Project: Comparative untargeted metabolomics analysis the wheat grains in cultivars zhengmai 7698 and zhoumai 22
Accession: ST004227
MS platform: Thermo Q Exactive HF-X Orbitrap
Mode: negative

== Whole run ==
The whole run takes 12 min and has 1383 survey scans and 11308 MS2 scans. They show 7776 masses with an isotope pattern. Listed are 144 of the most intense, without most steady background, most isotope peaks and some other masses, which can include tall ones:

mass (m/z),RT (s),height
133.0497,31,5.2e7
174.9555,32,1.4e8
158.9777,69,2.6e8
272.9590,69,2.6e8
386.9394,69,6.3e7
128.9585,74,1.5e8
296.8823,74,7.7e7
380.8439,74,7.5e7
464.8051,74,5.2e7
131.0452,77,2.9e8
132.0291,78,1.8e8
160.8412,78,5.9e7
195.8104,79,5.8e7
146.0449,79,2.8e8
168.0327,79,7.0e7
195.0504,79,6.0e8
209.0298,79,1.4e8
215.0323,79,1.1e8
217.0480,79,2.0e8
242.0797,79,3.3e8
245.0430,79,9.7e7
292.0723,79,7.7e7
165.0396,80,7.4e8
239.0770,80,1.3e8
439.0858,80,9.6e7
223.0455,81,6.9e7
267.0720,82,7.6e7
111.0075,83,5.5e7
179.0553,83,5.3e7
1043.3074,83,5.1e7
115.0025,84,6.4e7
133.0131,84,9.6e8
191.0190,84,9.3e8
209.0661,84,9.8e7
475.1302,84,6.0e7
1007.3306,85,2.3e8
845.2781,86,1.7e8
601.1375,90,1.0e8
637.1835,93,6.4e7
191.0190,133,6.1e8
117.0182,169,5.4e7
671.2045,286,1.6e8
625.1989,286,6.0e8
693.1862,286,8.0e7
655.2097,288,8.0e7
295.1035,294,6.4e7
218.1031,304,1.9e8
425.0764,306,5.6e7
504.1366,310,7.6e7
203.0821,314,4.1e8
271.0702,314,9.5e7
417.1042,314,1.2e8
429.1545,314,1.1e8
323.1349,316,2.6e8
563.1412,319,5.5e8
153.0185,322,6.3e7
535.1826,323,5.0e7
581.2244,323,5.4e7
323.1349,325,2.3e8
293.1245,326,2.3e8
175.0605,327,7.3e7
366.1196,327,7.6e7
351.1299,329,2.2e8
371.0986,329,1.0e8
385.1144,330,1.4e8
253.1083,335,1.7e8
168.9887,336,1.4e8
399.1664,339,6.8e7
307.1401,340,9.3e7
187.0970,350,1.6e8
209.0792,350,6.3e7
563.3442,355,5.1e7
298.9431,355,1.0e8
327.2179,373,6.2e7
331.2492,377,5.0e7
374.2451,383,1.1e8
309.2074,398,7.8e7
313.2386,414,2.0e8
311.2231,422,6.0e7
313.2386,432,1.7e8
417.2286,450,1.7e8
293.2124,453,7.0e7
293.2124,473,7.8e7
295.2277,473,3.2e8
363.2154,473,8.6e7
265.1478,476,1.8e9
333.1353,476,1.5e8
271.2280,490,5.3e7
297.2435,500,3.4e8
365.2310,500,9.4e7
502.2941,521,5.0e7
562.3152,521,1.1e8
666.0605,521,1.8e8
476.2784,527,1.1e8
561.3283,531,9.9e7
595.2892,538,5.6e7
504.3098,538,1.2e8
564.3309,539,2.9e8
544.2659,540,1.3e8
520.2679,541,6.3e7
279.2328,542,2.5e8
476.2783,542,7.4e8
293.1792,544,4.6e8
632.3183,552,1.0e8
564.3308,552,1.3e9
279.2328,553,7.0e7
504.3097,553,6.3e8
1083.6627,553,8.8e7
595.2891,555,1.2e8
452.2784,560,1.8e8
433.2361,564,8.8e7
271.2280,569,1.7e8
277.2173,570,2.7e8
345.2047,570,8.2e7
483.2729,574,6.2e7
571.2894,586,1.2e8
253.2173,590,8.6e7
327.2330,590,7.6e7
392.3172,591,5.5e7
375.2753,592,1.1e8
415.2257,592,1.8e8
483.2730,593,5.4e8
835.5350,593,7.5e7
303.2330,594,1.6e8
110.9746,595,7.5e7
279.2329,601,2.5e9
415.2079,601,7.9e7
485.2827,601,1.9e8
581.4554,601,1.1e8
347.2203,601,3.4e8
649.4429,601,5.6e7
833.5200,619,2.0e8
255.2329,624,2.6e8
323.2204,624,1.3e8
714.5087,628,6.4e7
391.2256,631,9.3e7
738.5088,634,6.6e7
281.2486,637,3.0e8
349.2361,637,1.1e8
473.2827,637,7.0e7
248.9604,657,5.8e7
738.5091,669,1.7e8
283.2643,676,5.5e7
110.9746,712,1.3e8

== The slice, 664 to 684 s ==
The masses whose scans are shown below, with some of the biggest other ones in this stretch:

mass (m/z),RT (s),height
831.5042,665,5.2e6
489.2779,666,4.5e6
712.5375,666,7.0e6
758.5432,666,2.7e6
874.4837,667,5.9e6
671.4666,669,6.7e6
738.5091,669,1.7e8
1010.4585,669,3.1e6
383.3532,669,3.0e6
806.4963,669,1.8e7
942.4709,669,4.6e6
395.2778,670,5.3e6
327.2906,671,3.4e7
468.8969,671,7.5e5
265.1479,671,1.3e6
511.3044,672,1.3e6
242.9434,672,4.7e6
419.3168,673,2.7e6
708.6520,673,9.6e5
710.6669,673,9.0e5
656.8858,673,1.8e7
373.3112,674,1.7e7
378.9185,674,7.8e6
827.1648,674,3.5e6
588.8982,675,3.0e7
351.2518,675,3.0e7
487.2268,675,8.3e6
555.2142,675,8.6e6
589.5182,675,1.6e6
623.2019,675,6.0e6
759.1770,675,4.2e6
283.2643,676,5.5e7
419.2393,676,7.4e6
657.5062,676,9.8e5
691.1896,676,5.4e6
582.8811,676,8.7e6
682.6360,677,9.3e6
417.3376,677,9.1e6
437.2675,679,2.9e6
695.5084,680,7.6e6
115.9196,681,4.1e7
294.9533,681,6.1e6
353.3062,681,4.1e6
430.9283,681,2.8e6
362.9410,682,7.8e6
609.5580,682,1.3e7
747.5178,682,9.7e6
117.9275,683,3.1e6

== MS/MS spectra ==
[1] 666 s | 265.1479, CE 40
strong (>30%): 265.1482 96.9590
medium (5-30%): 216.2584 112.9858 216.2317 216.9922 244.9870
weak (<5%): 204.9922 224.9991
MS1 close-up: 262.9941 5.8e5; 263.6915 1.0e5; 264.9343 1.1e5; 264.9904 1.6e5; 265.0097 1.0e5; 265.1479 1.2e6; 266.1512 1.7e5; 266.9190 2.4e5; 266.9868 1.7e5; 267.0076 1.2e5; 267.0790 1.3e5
Tentative formulas, best first: C12H25O4S-, score 0.19.

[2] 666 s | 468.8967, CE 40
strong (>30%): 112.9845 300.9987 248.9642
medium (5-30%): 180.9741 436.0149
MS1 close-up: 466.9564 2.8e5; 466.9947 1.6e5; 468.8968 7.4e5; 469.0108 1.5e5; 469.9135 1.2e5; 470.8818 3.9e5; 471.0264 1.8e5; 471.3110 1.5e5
Likely inorganic or metal-containing ion.

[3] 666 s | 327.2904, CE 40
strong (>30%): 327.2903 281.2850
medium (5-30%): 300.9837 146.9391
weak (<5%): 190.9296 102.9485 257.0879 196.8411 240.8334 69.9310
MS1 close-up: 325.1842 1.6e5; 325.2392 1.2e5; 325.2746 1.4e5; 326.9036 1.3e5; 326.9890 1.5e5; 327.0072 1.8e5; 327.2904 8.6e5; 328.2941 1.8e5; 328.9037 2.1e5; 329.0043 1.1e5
The ion is C20H39O3-.

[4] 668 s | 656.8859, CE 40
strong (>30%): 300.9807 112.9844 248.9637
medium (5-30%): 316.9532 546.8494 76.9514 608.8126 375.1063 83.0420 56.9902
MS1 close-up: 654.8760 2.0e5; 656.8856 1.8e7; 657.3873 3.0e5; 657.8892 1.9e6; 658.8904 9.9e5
Likely inorganic or metal-containing ion.

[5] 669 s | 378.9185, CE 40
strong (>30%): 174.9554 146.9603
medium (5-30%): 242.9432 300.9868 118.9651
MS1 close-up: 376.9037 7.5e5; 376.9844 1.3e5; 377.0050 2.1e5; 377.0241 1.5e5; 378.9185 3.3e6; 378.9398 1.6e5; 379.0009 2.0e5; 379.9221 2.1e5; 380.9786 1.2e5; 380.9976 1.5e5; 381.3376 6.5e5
Likely inorganic or metal-containing ion.

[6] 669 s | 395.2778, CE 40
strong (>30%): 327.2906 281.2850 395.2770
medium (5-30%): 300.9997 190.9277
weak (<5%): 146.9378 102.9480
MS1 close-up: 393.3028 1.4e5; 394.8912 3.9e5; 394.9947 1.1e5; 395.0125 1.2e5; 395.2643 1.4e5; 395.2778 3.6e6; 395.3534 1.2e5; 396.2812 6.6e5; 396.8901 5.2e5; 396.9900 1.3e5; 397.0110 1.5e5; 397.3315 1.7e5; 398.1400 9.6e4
Best ion formula, uncertain: C21H40NaO5-. Another ion of the same compound would help confirm this.

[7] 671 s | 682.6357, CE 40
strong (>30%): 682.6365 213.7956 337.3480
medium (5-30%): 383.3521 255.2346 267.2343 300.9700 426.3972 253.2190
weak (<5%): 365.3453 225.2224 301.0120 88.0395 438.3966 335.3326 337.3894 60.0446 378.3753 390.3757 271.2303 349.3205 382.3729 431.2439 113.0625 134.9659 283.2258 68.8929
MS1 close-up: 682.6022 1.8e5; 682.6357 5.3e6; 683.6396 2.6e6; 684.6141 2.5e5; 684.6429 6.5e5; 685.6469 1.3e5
Unassigned.

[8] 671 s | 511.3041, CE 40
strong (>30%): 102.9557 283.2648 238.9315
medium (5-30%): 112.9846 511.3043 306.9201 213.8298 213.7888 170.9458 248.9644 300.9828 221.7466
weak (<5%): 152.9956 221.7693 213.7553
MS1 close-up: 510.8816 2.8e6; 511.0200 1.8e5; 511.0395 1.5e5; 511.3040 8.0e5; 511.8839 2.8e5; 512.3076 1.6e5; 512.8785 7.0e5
Best ion formula, uncertain: C24H48O9P-. Some main peaks are unassigned, so the spectrum may be mixed. The spectrum may be mixed.

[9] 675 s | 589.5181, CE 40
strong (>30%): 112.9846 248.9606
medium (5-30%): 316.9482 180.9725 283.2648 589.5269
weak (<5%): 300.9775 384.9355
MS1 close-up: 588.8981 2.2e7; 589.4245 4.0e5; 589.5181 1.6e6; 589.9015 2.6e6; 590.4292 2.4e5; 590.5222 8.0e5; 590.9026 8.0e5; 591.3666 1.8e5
Likely inorganic or metal-containing ion. The spectrum may be mixed.

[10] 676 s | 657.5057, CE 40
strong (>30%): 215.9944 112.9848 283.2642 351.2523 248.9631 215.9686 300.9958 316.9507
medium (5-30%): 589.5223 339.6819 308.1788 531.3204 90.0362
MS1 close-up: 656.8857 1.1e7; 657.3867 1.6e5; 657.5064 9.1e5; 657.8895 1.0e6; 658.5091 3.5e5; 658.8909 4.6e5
Likely inorganic or metal-containing ion. The spectrum may be mixed.

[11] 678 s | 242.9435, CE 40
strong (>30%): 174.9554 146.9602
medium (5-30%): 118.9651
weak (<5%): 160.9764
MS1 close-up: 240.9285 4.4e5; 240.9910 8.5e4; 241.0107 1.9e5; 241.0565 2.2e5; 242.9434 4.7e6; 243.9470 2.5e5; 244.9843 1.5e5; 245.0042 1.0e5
Likely inorganic or metal-containing ion. A better scan would help confirm this.

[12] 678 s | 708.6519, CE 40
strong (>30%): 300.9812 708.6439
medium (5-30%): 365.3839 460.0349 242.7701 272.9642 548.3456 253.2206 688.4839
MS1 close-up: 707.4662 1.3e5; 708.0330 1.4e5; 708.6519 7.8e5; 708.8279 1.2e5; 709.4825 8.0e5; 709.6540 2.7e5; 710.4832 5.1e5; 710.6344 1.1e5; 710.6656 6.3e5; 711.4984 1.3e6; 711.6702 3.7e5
Best ion formula, uncertain: C44H86NO5-. Some main peaks are unassigned, so the spectrum may be mixed.

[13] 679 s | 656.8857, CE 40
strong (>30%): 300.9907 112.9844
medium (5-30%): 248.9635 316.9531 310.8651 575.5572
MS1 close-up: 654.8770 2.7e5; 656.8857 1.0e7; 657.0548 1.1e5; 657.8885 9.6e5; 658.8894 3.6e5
Likely inorganic or metal-containing ion.

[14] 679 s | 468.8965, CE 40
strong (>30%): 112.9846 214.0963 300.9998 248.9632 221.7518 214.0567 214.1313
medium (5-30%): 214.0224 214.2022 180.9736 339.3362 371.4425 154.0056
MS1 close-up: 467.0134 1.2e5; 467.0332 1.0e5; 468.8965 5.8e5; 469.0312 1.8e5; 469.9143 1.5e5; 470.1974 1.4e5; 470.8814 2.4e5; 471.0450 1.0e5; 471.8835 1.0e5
Likely inorganic or metal-containing ion.

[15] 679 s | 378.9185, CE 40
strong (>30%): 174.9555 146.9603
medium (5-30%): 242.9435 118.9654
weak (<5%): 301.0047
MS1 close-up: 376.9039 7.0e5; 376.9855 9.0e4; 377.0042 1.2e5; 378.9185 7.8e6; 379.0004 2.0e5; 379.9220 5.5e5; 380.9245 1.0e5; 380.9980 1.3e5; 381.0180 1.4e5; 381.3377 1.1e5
Likely inorganic or metal-containing ion.

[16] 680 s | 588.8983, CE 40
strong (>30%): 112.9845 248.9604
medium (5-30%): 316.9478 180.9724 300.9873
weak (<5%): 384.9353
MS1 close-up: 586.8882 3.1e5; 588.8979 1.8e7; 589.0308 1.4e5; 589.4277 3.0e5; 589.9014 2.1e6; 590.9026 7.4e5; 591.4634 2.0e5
Likely inorganic or metal-containing ion.

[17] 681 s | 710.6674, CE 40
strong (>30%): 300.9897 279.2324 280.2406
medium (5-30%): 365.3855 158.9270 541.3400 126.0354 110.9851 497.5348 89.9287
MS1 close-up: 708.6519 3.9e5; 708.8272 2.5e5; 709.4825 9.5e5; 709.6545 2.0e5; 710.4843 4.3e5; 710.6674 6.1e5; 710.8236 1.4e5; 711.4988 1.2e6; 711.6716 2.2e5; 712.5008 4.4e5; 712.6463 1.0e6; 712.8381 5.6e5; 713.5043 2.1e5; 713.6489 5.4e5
Best ion formula, uncertain: C44H88NO5-. A better scan would help confirm this. Some main peaks are unassigned, so the spectrum may be mixed.

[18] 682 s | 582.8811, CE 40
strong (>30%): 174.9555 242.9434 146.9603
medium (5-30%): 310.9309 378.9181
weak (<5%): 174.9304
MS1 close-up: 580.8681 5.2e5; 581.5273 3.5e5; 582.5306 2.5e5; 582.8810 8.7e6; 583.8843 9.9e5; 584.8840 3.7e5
Likely inorganic or metal-containing ion.

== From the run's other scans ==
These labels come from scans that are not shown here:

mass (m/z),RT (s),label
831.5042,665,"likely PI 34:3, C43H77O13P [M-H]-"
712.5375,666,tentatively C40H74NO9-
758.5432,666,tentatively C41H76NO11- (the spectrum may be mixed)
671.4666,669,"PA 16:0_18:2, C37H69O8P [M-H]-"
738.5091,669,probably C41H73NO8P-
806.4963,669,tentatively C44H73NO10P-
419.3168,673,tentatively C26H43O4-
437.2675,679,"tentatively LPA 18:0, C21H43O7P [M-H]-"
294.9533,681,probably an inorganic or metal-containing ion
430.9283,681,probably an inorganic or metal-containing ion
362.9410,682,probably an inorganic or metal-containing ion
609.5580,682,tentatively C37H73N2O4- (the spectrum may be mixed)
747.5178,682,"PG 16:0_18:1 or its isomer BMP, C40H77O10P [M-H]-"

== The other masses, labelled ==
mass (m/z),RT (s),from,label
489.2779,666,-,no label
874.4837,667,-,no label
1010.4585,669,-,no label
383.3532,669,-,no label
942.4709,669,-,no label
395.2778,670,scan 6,tentatively C21H40NaO5-
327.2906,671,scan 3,probably C20H39O3-
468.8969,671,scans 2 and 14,probably an inorganic or metal-containing ion
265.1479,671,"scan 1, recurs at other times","no label (perhaps background, or a peak's tail)"
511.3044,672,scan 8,tentatively C24H48O9P- (the spectrum may be mixed)
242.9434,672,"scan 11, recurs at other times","probably an inorganic or metal-containing ion (perhaps background, or a peak's tail)"
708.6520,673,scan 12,tentatively C44H86NO5- (the spectrum may be mixed)
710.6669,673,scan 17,tentatively C44H88NO5- (the spectrum may be mixed)
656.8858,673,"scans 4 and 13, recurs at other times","probably an inorganic or metal-containing ion (perhaps background, or a peak's tail)"
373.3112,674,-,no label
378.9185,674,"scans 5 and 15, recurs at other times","probably an inorganic or metal-containing ion (perhaps background, or a peak's tail)"
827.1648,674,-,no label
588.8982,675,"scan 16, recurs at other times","probably an inorganic or metal-containing ion (perhaps background, or a peak's tail)"
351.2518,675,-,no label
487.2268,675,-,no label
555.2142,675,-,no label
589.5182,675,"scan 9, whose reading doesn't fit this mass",no label
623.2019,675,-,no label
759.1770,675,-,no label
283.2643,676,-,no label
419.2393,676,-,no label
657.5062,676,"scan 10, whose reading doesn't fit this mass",no label
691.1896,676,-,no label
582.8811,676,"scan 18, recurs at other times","probably an inorganic or metal-containing ion (perhaps background, or a peak's tail)"
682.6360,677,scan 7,no label
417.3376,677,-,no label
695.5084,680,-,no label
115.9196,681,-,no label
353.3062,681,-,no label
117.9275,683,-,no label